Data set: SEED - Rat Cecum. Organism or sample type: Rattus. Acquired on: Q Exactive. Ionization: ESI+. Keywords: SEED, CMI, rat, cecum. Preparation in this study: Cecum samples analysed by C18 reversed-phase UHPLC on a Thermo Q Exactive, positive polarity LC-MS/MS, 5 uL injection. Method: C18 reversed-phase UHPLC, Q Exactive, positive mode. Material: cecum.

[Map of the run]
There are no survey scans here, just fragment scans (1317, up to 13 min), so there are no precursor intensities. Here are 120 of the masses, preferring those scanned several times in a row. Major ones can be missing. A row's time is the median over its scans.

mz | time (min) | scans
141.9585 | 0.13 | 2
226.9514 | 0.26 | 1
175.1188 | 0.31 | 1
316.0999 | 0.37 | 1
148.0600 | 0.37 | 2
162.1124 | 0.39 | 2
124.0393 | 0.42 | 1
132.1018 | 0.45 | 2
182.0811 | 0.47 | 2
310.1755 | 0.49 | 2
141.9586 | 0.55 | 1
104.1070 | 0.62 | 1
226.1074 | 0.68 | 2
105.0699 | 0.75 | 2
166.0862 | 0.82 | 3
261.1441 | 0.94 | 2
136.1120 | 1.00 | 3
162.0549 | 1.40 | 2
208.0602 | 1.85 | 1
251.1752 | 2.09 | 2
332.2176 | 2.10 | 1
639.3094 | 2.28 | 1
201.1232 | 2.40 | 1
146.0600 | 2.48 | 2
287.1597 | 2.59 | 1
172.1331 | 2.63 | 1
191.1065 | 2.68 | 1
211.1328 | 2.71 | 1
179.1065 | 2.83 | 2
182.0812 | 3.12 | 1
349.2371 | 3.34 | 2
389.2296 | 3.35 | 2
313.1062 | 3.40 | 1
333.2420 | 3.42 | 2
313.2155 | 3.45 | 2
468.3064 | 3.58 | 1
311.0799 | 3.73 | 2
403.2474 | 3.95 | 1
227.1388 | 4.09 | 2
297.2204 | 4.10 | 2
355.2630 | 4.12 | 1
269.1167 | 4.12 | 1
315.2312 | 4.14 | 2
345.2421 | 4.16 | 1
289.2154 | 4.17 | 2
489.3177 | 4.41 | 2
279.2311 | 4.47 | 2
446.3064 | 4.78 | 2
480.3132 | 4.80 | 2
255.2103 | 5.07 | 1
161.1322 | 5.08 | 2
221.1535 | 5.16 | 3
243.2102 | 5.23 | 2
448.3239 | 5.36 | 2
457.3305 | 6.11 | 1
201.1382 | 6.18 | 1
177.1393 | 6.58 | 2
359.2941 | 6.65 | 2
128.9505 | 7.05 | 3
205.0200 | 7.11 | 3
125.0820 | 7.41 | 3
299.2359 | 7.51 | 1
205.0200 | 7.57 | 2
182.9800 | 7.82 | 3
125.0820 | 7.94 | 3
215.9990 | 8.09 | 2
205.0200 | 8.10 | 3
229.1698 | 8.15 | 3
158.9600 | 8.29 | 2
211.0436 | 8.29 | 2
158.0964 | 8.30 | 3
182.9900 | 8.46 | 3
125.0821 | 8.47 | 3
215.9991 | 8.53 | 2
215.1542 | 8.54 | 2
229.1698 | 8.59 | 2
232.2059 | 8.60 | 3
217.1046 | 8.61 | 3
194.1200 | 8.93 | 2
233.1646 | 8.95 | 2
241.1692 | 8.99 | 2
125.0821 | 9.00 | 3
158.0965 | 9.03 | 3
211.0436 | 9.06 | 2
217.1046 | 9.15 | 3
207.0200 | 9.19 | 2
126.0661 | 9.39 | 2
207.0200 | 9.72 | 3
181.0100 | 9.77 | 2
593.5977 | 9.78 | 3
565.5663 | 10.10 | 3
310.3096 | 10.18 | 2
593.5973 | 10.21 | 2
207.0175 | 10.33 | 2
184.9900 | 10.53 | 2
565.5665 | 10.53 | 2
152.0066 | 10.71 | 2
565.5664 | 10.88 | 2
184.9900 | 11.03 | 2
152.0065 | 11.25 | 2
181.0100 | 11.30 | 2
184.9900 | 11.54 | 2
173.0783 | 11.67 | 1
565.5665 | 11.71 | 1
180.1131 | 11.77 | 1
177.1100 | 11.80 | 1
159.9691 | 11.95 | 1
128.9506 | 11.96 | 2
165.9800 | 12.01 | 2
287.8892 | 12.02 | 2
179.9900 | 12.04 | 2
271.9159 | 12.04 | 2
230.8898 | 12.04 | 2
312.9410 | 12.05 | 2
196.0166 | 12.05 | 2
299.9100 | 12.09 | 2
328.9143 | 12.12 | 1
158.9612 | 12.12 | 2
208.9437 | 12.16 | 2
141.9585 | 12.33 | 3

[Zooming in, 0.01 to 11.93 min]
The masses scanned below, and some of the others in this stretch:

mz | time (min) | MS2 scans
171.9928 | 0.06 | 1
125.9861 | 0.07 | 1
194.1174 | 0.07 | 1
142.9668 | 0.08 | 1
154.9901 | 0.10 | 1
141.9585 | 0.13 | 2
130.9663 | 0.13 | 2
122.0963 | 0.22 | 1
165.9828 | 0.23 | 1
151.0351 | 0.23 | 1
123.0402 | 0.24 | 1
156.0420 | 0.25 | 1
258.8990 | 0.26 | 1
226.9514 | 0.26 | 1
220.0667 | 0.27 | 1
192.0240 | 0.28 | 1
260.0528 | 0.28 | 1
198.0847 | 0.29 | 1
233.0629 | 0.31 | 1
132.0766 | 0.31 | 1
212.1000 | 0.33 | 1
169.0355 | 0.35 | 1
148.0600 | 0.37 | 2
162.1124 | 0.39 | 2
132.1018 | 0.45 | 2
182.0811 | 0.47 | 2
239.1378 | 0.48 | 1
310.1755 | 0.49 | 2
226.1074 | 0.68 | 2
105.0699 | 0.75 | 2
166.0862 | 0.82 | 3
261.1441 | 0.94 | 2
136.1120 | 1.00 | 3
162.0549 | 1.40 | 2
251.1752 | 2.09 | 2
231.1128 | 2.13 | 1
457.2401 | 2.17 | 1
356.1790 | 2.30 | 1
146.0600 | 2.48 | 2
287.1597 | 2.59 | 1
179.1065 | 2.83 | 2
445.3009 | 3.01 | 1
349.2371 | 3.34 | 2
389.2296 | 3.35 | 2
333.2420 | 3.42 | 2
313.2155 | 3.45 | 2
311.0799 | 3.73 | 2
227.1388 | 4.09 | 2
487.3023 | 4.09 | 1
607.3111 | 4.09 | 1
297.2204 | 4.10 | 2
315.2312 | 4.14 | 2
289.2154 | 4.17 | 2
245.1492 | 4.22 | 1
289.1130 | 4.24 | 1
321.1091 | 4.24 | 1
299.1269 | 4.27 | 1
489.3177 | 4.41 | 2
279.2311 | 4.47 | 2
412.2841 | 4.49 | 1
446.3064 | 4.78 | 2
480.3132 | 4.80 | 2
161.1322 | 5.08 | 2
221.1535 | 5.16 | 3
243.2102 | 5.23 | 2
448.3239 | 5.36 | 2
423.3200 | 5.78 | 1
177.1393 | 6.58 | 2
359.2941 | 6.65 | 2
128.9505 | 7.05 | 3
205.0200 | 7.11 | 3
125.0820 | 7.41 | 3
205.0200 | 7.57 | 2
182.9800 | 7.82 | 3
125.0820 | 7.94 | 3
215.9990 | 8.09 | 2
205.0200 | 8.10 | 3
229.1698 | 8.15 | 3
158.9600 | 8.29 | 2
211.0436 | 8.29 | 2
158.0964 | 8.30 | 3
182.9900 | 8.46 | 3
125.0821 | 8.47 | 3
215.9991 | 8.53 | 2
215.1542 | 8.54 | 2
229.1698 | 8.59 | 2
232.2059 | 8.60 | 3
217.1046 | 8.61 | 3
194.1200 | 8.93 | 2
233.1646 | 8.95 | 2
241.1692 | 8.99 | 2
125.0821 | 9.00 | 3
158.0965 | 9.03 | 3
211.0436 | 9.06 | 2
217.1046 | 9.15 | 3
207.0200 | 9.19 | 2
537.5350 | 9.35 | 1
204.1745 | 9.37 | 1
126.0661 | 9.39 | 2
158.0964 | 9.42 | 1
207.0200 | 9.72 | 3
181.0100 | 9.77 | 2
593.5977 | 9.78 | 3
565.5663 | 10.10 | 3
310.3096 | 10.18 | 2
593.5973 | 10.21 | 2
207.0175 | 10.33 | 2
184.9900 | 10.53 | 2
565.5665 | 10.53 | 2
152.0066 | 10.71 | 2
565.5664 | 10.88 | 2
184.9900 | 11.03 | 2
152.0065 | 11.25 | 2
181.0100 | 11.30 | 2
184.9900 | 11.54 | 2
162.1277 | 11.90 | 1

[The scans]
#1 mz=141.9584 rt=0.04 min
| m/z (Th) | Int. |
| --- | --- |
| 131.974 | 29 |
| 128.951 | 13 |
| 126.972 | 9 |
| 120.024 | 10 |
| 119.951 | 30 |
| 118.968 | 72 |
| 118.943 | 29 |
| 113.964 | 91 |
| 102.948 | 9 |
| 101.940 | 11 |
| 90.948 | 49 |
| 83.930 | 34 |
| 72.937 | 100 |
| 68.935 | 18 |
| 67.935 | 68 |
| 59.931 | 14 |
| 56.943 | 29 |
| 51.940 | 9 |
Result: Reads as inorganic or metal-containing ion. (p = 0.80)

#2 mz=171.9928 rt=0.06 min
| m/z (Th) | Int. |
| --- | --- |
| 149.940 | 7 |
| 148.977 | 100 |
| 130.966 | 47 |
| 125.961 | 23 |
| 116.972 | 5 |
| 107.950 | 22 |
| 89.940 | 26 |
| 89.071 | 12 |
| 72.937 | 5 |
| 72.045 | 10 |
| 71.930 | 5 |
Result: Reads as inorganic or metal-containing ion. (p = 0.80)

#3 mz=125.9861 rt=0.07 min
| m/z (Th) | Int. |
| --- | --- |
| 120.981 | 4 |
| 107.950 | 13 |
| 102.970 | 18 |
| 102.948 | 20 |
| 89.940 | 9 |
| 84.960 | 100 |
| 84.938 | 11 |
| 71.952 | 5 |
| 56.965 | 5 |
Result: Reads as inorganic or metal-containing ion. (p = 0.80)

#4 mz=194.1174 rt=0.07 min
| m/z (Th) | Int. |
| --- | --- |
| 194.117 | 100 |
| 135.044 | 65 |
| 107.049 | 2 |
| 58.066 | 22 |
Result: [M]+ of C11H16NO2; best candidate, uncertain: (4-carboxyphenyl)methyl-trimethylazanium, C[N+](C)(C)Cc1ccc(C(=O)O)cc1. (p = 0.58).
Fragment ions: m/z 194.117 precursor | m/z 135.044 C8H7O2+ (C3H9N lost) | m/z 58.066 C3H8N+
Ranked candidates for C11H16NO2 [M]+: (4-carboxyphenyl)methyl-trimethylazanium, C[N+](C)(C)Cc1ccc(C(=O)O)cc1: 58% | (3-carboxyphenyl)methyl-trimethylazanium, C[N+](C)(C)Cc1cccc(C(=O)O)c1: 6% | not listed: 36%

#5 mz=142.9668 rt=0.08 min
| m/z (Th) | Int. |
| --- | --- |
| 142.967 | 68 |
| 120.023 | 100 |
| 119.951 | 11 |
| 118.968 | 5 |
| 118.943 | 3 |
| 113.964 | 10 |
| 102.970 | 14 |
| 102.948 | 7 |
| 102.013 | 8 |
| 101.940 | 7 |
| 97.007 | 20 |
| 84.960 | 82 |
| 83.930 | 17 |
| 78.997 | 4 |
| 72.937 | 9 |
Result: Reads as inorganic or metal-containing ion. (p = 0.80)

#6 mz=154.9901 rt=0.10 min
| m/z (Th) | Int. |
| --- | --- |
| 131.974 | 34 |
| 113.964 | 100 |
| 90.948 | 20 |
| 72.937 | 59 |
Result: Reads as inorganic or metal-containing ion. (p = 0.80)

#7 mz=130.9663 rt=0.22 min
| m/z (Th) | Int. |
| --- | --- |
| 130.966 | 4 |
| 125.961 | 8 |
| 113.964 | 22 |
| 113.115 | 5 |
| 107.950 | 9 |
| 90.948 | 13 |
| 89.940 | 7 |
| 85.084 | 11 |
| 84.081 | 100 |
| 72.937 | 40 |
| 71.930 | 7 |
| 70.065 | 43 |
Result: Reads as iron adduct ion (FeC2H5NO2+). (p = 0.97)

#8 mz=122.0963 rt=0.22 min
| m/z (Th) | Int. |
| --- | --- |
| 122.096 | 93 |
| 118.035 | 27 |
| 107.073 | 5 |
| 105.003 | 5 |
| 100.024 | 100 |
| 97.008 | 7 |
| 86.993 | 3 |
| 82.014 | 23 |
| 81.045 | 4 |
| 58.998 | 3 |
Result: Best ion formula, uncertain: C8H12N+. Some main peaks are unassigned, so the spectrum may be mixed.

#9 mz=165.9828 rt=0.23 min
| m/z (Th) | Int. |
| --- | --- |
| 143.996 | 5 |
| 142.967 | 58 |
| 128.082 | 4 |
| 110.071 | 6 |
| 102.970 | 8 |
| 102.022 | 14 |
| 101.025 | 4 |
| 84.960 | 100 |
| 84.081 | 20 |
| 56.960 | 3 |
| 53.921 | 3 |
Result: Reads as inorganic or metal-containing ion. (p = 0.80)

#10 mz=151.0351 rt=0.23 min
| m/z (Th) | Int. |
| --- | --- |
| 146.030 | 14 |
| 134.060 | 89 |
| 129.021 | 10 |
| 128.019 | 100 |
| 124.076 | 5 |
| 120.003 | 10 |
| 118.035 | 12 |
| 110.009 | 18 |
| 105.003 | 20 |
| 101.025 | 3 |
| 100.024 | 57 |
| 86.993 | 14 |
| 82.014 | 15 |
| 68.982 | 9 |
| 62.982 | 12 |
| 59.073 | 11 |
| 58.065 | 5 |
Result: Reads as magnesium adduct ion (MgC5H7N2O2+). (p = 0.65)

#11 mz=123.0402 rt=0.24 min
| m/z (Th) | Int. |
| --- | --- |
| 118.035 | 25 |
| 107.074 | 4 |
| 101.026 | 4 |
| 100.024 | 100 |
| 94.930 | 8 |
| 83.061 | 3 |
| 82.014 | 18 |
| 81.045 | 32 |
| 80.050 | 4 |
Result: Reads as magnesium adduct ion (MgC4H7N2O+). (p = 0.89)

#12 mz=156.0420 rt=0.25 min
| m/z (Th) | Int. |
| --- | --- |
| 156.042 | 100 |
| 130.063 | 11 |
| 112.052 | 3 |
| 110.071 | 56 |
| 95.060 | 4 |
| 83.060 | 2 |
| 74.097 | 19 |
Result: Reads as inorganic or metal-containing ion. This scan alone may not settle the call. (p = 0.78)

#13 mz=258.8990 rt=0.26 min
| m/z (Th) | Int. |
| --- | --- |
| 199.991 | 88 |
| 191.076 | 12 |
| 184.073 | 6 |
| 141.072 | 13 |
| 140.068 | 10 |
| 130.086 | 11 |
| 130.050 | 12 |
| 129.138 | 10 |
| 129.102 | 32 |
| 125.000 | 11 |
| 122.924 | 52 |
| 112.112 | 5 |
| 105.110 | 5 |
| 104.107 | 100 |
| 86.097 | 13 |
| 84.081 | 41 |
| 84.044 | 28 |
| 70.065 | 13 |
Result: Reads as salt cluster ion (C3H3O6Na2K2+). This scan alone may not settle the call. (p = 0.95)

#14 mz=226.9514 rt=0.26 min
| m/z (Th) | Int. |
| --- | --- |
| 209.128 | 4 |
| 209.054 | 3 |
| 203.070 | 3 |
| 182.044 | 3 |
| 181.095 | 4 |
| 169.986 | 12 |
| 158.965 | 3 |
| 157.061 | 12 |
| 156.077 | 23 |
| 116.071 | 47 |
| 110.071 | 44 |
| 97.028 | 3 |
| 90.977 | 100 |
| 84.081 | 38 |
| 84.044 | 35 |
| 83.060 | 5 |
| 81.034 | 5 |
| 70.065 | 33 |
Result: Reads as salt cluster ion. This scan alone may not settle the call. (p = 0.95)

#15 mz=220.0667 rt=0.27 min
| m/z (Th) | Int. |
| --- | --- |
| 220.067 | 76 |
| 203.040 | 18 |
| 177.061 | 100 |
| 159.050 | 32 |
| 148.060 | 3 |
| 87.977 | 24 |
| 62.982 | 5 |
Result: Precursor loses NH3 to 203.040, HNCO to 177.061.

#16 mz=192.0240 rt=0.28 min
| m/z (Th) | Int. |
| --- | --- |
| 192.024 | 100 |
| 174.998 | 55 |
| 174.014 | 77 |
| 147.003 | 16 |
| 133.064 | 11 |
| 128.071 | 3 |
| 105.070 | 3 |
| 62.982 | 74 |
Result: Precursor loses NH3 to 174.998, H2O to 174.014, CH3NO to 147.003, C5H7NO3 to 62.982.

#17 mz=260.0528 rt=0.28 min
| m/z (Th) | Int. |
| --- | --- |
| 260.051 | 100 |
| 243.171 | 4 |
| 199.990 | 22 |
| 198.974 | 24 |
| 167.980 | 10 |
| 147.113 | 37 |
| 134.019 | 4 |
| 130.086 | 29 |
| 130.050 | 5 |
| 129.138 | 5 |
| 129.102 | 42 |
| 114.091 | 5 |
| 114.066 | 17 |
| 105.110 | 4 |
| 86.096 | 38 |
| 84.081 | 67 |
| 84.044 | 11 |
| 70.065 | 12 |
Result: Best ion formula, uncertain: C11H11NNaO5+. Another ion of the same compound would help confirm this.

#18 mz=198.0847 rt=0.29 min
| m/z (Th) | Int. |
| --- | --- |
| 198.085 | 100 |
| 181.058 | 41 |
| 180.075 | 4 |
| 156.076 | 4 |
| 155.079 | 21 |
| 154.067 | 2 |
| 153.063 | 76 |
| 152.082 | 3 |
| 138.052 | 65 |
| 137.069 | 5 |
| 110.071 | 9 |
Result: [M+Na]+, C6H13N3O3, N=C(O)NCCCC(N)C(=O)O, Citrulline [level 2]. Belongs to Organic acids and derivatives / Carboxylic acids and derivatives.
Fragment ions: m/z 198.085 precursor | m/z 181.058 C6H10N2NaO3+ (NH3 lost) | m/z 180.075 C6H11N3NaO2+ (H2O lost) | m/z 155.079 C5H12N2NaO2+ (HNCO lost) | m/z 153.063 C5H10N2NaO2+ (CH3NO lost) | m/z 138.052 C5H9NNaO2+ (CH4N2O lost) | m/z 137.069 C5H10N2NaO+ (CH3NO2 lost)

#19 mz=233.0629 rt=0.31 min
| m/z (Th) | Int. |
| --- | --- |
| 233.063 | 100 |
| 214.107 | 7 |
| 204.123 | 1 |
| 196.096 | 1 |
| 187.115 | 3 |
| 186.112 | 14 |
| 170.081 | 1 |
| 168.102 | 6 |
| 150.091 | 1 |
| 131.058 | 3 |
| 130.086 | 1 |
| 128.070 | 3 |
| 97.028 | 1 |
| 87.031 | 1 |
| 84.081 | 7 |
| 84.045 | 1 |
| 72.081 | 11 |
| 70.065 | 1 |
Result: By mass alone: 97.028 C5H5O2+, 70.065 C4H8N+.

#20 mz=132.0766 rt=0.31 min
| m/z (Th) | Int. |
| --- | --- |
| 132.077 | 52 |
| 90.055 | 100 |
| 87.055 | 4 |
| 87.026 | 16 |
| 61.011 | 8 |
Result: [M+H]+ of C4H9N3O2, probably Creatine, CN(CC(=O)O)C(=N)N. (p = 0.83). Likely class: Carboxylic acids and derivatives.
Fragment ions: m/z 132.077 precursor | m/z 90.055 C3H8NO2+ (CH2N2 lost)
Ranked candidates for C4H9N3O2 [M+H]+: Creatine, CN(CC(=O)O)C(=N)N: 83% | not listed: 17%

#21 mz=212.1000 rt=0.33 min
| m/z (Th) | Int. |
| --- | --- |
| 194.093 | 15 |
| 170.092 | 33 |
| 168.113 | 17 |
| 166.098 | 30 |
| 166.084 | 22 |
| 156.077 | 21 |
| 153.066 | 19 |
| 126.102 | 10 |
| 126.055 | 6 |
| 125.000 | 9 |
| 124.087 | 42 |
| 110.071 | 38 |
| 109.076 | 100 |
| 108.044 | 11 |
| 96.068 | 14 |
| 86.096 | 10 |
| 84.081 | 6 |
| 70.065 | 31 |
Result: By mass alone: 156.077 C6H10N3O2+, 126.102 C6H12N3+, 86.096 C5H12N+, 84.081 C5H10N+, 70.065 C4H8N+. Commonly read as 70.065 (proline immonium), though other structures fit. Formula candidates: C7H15N3NaO3+ 0.17.

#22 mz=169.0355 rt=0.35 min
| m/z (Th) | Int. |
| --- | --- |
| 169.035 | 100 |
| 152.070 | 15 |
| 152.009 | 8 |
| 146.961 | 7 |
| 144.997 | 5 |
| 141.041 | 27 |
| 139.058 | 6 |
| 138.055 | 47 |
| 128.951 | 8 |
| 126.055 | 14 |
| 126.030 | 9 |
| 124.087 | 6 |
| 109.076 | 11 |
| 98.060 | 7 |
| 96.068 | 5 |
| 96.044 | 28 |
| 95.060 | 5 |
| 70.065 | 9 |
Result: Ion formula C5H5N4O3+; adduct and structure open.

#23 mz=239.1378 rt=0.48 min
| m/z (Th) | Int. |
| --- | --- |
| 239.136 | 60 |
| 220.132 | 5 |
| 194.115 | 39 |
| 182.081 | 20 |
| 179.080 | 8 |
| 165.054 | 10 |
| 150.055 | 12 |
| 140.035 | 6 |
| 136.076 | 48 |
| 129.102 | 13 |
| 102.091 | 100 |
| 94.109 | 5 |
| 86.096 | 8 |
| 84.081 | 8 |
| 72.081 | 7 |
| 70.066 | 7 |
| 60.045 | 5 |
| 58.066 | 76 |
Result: By mass alone: 140.035 C6H6NO3+, 136.076 C8H10NO+, 102.091 C5H12NO+, 86.096 C5H12N+, 84.081 C5H10N+, 72.081 C4H10N+, 70.066 C4H8N+, 60.045 C2H6NO+, 58.066 C3H8N+. Commonly read as 136.076 (tyrosine immonium), though other structures fit. Formula candidates: C12H19N2O3+ 0.26.

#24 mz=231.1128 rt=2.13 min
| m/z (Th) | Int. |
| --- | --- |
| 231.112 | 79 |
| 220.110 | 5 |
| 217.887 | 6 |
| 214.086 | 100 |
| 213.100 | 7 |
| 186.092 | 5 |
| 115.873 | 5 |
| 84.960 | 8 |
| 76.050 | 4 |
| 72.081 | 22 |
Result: Ion formula C13H15N2O2+; adduct and structure open. This scan alone may not settle the call. (p = 0.96).
Fragment ions: m/z 231.112 precursor | m/z 214.086 C13H12NO2+ (NH3 lost) | m/z 72.081 C4H10N+

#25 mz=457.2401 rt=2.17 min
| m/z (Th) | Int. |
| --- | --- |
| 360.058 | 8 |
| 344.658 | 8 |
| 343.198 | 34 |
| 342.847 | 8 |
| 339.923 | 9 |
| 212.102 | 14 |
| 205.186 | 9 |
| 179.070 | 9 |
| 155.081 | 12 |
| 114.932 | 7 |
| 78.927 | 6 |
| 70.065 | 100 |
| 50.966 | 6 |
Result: By mass alone: 155.081 C7H11N2O2+, 70.065 C4H8N+. Commonly read as 70.065 (proline immonium), though other structures fit. Formula candidates: C19H33N6O7+ 0.08.

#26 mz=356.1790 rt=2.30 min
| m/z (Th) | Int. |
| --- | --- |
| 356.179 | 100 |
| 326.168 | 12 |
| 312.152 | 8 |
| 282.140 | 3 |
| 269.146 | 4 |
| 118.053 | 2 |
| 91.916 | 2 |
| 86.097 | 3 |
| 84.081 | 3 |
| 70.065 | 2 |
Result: C14H27N3NaO6+; most likely C14H27N3O6 as [M+Na]+. No structure assigned. (p = 0.77).
Fragment ions: m/z 356.179 precursor | m/z 326.168 C13H25N3NaO5+ (CH2O lost) | m/z 312.152 C12H23N3NaO5+ (C2H4O lost) | m/z 118.053 C7H6N2+• | m/z 86.097 C5H12N+ | m/z 84.081 C5H10N+ | m/z 70.065 C4H8N+

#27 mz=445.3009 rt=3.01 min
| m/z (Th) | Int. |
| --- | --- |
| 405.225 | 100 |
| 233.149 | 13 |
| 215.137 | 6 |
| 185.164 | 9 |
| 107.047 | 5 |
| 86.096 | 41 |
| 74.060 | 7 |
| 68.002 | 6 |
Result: Ion formula C21H41N4O6+; adduct and structure open. This scan alone may not settle the call. Some main peaks are unassigned, so the spectrum may be mixed.

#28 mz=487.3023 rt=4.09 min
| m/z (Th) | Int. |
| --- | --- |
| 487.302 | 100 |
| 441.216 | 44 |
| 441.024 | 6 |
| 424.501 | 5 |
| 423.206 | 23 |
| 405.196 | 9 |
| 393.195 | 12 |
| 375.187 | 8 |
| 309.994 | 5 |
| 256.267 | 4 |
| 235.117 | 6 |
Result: Best ion formula, uncertain: C27H44NaO6+. This scan alone may not settle the call.

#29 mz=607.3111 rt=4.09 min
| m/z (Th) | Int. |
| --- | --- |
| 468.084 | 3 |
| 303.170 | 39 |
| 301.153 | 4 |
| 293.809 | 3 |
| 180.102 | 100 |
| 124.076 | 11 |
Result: C33H43N4O7+; most likely C33H42N4O7 as [M+H]+. No structure assigned. (p = 0.72). Likely class: Tetrapyrroles and derivatives.
Fragment ions: m/z 303.170 C17H23N2O3+ | m/z 301.153 C17H21N2O3+ | m/z 180.102 C10H14NO2+ | m/z 124.076 C7H10NO+

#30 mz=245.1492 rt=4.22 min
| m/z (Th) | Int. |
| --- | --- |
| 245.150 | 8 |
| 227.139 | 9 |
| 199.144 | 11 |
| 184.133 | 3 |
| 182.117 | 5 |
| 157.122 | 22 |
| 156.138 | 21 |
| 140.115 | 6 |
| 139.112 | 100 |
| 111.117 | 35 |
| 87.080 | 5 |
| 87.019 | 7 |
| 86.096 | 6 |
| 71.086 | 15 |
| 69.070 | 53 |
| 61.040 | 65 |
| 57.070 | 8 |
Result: [M+H]+ of C11H20N2O4; best candidate, uncertain: 2-(carbamoylcarbamoyl)-2-ethyl-3-methylhexanoic acid, CCCC(C)C(CC)(C(=O)O)C(=O)NC(N)=O. (p = 0.67). Likely class: Carboxylic acids and derivatives.
Fragment ions: m/z 245.150 precursor | m/z 227.139 C11H19N2O3+ (H2O lost) | m/z 199.144 C10H19N2O2+ (CH2O2 lost) | m/z 182.117 C10H16NO2+ (CH5NO2 lost) | m/z 157.122 C9H17O2+ (C2H4N2O2 lost) | m/z 156.138 C9H18NO+ (C2H3NO3 lost) | m/z 139.112 C9H15O+ | m/z 111.117 C8H15+ | m/z 87.080 C5H11O+ | m/z 87.019 C2H3N2O2+ | m/z 86.096 C5H12N+ | m/z 71.086 C5H11+ | m/z 69.070 C5H9+ | m/z 57.070 C4H9+
Ranked candidates for C11H20N2O4 [M+H]+: 2-(carbamoylcarbamoyl)-2-ethyl-3-methylhexanoic acid, CCCC(C)C(CC)(C(=O)O)C(=O)NC(N)=O: 67% | not listed: 33%

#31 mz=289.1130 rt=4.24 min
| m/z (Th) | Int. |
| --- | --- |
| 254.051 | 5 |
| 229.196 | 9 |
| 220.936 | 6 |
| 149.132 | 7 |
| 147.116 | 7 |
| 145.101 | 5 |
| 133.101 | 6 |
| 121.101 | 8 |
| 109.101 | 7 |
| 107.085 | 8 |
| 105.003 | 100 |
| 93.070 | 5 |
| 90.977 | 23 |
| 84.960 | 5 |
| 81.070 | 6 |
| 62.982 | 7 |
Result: Appears at about the same time as scan 30, and together they fit one molecule, C11H20N2O4, as [M+H]+ there and [M+2Na-H]+ here. Going by this scan only: By mass alone: 81.070 C6H9+.

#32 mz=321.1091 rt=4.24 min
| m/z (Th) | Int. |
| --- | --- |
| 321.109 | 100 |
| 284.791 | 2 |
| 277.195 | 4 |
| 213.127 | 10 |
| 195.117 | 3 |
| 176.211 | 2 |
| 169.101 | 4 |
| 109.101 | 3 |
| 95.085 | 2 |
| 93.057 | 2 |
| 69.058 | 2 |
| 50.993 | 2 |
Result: Best ion formula, uncertain: C18H18NaO4+. (p = 0.68).
Fragment ions: m/z 321.109 precursor | m/z 213.127 C15H17O+ | m/z 195.117 C15H15+ | m/z 169.101 C13H13+ | m/z 109.101 C8H13+ | m/z 95.085 C7H11+
Ranked candidates for C18H18O4 [M+Na]+: metochalcone, COc1ccc(C=CC(=O)c2ccc(OC)cc2OC)cc1: 29% | not listed: 71%

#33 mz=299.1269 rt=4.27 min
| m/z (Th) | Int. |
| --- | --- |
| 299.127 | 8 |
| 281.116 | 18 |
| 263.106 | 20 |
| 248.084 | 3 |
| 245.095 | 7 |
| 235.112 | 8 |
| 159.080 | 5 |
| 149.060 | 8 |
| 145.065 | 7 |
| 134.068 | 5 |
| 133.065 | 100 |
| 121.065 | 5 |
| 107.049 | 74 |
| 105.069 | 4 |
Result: Neutral formula C18H18O4 ([M+H]+); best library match Enterolactone, SMILES O=C1OCC(Cc2cccc(O)c2)C1Cc1cccc(O)c1. (Lignans, neolignans and related compounds > Furanoid lignans).
Fragment ions: m/z 299.127 precursor | m/z 281.116 C18H17O3+ (H2O lost) | m/z 263.106 C18H15O2+ (2 H2O lost) | m/z 245.095 C18H13O+ (3 H2O lost) | m/z 235.112 C17H15O+ (CH2O2 + H2O lost) | m/z 159.080 C11H11O+ | m/z 149.060 C9H9O2+ | m/z 145.065 C10H9O+ | m/z 133.065 C9H9O+ | m/z 121.065 C8H9O+ | m/z 107.049 C7H7O+ | m/z 105.069 C8H9+

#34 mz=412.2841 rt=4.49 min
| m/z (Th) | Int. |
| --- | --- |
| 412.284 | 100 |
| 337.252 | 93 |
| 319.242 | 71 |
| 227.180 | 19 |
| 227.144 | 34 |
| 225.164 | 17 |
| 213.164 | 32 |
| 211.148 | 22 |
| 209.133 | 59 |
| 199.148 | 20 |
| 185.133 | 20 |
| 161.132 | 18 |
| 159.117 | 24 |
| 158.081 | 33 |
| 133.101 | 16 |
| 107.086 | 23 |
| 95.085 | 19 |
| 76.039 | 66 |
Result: C26H38NO3+; most likely C26H41NO5 as [M+H-2H2O]+. No structure assigned. (p = 0.89). Likely class: Steroids and steroid derivatives.
Fragment ions: m/z 412.284 precursor | m/z 337.252 C24H33O+ (C2H5NO2 lost) | m/z 319.242 C24H31+ (C2H7NO3 lost) | m/z 227.180 C17H23+ | m/z 225.164 C17H21+ | m/z 213.164 C16H21+ | m/z 211.148 C16H19+ | m/z 209.133 C16H17+ | m/z 199.148 C15H19+ | m/z 185.133 C14H17+ | m/z 161.132 C12H17+ | m/z 159.117 C12H15+ | m/z 158.081 C7H12NO3+ | m/z 133.101 C10H13+ | m/z 107.086 C8H11+ | m/z 95.085 C7H11+ | m/z 76.039 C2H6NO2+

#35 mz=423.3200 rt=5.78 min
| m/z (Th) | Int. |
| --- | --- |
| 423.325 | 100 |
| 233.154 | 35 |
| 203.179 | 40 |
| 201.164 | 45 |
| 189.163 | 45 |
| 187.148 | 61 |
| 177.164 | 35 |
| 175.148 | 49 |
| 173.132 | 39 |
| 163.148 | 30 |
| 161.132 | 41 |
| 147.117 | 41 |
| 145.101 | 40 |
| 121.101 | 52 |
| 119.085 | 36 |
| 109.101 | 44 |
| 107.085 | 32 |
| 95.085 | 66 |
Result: By mass alone: 173.132 C13H17+, 163.148 C12H19+, 161.132 C12H17+, 147.117 C11H15+, 145.101 C11H13+, 121.101 C9H13+, 119.085 C9H11+, 109.101 C8H13+, 107.085 C8H11+, 95.085 C7H11+.

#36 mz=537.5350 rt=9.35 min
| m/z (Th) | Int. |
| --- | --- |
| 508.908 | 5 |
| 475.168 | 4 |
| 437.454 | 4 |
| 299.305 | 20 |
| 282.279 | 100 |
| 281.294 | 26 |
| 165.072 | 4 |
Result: [M+H]+ of C34H68N2O2; probably N-[2-(hexadecanoylamino)ethyl]hexadecanamide, CCCCCCCCCCCCCCCC(=O)NCCNC(=O)CCCCCCCCCCCCCCC or a near isomer. (p = 0.72). Likely class: Fatty Acyls.
Fragment ions: m/z 299.305 C18H39N2O+ | m/z 282.279 C18H36NO+ | m/z 281.294 C18H37N2+

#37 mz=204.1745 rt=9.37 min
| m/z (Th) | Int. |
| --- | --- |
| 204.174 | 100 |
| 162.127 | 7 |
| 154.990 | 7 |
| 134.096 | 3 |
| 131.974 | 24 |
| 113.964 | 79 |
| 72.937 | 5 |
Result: Best ion formula, uncertain: C14H22N+. This scan alone may not settle the call. Some main peaks are unassigned, so the spectrum may be mixed.

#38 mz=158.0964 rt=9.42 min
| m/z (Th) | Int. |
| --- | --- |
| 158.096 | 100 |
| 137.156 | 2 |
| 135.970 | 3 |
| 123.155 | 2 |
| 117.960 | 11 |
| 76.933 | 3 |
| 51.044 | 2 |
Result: Reads as inorganic or metal-containing ion. This scan alone may not settle the call. (p = 0.78)

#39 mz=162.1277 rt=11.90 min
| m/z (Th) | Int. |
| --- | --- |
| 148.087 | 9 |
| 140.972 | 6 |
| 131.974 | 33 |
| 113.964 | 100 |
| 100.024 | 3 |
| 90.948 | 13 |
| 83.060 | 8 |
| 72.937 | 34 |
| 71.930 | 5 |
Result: No confident match or formula.

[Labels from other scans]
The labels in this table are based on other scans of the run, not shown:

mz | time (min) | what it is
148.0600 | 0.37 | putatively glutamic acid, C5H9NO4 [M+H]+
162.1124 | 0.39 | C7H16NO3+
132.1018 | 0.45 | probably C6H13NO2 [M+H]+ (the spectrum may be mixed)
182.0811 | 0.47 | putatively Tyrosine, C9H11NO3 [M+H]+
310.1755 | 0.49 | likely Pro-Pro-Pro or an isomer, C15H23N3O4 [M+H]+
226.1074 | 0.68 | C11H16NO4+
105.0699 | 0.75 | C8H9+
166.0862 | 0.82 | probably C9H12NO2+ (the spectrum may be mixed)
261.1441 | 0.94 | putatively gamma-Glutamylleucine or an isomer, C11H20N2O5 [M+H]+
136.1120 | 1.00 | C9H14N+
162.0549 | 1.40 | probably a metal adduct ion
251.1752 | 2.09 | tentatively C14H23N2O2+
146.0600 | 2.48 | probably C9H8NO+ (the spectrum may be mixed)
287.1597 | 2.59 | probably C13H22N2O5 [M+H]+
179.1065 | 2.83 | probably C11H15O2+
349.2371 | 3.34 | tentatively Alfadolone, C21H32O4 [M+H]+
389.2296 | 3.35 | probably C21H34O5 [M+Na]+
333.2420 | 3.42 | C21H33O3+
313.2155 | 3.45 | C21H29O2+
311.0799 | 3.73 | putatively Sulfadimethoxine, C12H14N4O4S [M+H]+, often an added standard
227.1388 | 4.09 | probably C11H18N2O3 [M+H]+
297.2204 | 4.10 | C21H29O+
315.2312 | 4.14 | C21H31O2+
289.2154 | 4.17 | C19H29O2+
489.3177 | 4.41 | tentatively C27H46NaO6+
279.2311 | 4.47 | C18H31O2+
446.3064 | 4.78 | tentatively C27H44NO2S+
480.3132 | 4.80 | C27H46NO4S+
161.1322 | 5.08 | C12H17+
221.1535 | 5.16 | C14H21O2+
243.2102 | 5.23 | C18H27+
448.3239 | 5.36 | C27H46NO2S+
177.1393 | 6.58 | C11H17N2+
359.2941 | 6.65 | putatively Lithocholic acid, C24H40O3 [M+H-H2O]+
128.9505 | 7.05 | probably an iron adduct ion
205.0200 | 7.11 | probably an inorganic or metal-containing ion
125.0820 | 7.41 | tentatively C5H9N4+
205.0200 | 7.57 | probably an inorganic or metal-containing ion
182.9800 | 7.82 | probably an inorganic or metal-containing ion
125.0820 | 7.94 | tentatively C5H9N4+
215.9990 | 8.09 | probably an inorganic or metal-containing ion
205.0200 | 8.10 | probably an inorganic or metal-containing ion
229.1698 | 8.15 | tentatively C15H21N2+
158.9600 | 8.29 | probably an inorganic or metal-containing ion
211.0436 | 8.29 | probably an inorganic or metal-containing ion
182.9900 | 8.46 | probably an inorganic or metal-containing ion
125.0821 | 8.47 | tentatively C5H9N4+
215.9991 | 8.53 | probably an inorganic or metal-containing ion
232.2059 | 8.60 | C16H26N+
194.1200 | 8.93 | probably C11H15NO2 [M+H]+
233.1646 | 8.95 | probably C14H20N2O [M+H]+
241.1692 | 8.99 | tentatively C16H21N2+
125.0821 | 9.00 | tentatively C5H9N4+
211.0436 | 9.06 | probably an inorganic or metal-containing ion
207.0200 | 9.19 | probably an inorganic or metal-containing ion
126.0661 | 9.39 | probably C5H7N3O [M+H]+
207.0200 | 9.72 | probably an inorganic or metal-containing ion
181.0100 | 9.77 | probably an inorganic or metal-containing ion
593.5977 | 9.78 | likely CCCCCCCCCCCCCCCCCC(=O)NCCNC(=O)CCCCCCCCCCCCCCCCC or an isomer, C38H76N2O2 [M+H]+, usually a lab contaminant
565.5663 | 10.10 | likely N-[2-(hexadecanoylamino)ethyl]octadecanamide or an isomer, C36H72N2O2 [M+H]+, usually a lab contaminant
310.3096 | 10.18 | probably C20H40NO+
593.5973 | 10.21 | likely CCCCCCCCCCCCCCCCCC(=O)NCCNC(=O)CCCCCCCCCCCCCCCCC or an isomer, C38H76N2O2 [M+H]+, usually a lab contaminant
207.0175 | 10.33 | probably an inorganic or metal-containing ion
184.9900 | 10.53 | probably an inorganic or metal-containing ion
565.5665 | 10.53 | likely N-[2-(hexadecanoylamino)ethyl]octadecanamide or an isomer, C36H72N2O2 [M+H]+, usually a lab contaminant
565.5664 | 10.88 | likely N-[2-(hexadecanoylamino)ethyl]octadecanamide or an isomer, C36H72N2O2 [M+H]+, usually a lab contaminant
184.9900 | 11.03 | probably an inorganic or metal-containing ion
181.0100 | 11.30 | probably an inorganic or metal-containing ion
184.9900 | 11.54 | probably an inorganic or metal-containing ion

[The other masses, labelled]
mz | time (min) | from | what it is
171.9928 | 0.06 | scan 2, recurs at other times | probably an inorganic or metal-containing ion (perhaps background, or a peak's tail)
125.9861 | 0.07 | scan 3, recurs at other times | probably an inorganic or metal-containing ion (perhaps background, or a peak's tail)
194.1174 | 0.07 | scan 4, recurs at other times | tentatively (4-carboxyphenyl)methyl-trimethylazanium, C11H16NO2 [M]+, usually a lab contaminant (perhaps background, or a peak's tail)
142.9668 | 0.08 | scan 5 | probably an inorganic or metal-containing ion
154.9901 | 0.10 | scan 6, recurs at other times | probably an inorganic or metal-containing ion (perhaps background, or a peak's tail)
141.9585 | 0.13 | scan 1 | probably an inorganic or metal-containing ion
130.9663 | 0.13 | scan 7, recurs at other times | probably an iron adduct ion (perhaps background, or a peak's tail)
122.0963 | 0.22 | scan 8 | tentatively C8H12N+ (the spectrum may be mixed)
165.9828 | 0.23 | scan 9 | probably an inorganic or metal-containing ion
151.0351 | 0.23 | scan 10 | probably a magnesium adduct ion
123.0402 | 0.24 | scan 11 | probably a magnesium adduct ion
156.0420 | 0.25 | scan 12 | probably an inorganic or metal-containing ion
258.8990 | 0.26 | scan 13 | probably a salt cluster ion
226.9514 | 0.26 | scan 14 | probably a salt cluster ion
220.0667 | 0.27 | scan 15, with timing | probably [M+2Na-H]+ of the molecule that gives 198.0847 (putatively Citrulline)
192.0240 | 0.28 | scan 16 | unlabelled
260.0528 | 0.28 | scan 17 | tentatively C11H11NNaO5+
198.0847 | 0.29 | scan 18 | putatively Citrulline, C6H13N3O3 [M+Na]+
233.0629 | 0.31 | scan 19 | unlabelled
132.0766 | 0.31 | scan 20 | likely Creatine, C4H9N3O2 [M+H]+
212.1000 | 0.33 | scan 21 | unlabelled
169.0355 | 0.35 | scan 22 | probably C5H5N4O3+
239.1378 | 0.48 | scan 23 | unlabelled
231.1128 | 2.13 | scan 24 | probably C13H15N2O2+
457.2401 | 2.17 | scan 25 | unlabelled
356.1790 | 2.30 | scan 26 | probably C14H27N3O6 [M+Na]+
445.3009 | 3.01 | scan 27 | probably C21H41N4O6+ (the spectrum may be mixed)
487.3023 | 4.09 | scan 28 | tentatively C27H44NaO6+
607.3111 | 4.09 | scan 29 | probably C33H42N4O7 [M+H]+
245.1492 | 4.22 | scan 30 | tentatively 2-(carbamoylcarbamoyl)-2-ethyl-3-methylhexanoic acid, C11H20N2O4 [M+H]+
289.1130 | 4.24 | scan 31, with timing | probably [M+2Na-H]+ of the molecule that gives 245.1492 (C11H20N2O4)
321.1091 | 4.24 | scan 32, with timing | probably [M+Na]+ of the molecule that gives 299.1269 (putatively Enterolactone)
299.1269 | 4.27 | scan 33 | putatively Enterolactone, C18H18O4 [M+H]+
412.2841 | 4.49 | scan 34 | probably C26H41NO5 [M+H-2H2O]+
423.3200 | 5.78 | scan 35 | unlabelled
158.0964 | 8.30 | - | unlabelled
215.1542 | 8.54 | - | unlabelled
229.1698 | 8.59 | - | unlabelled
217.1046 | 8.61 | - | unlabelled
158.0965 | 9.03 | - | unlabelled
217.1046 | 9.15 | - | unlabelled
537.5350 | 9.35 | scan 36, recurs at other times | likely N-[2-(hexadecanoylamino)ethyl]hexadecanamide or an isomer, C34H68N2O2 [M+H]+, usually a lab contaminant (perhaps background, or a peak's tail)
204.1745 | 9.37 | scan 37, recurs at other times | tentatively C14H22N+ (the spectrum may be mixed) (perhaps background, or a peak's tail)
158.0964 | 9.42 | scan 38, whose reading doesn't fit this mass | unlabelled
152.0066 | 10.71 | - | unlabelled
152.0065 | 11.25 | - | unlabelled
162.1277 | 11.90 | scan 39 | unlabelled

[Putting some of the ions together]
- At 0.29 min, 2 masses probably come from one molecule, putatively Citrulline (C6H13N3O3): 198.0847 [M+Na]+ and 220.0667 [M+2Na-H]+.
- At 4.22 min, 2 masses probably come from one molecule, tentatively 2-(carbamoylcarbamoyl)-2-ethyl-3-methylhexanoic acid (C11H20N2O4): 245.1492 [M+H]+ and 289.1130 [M+2Na-H]+.
- At 4.27 min, 2 masses probably come from one molecule, putatively Enterolactone (C18H18O4): 299.1269 [M+H]+ and 321.1091 [M+Na]+.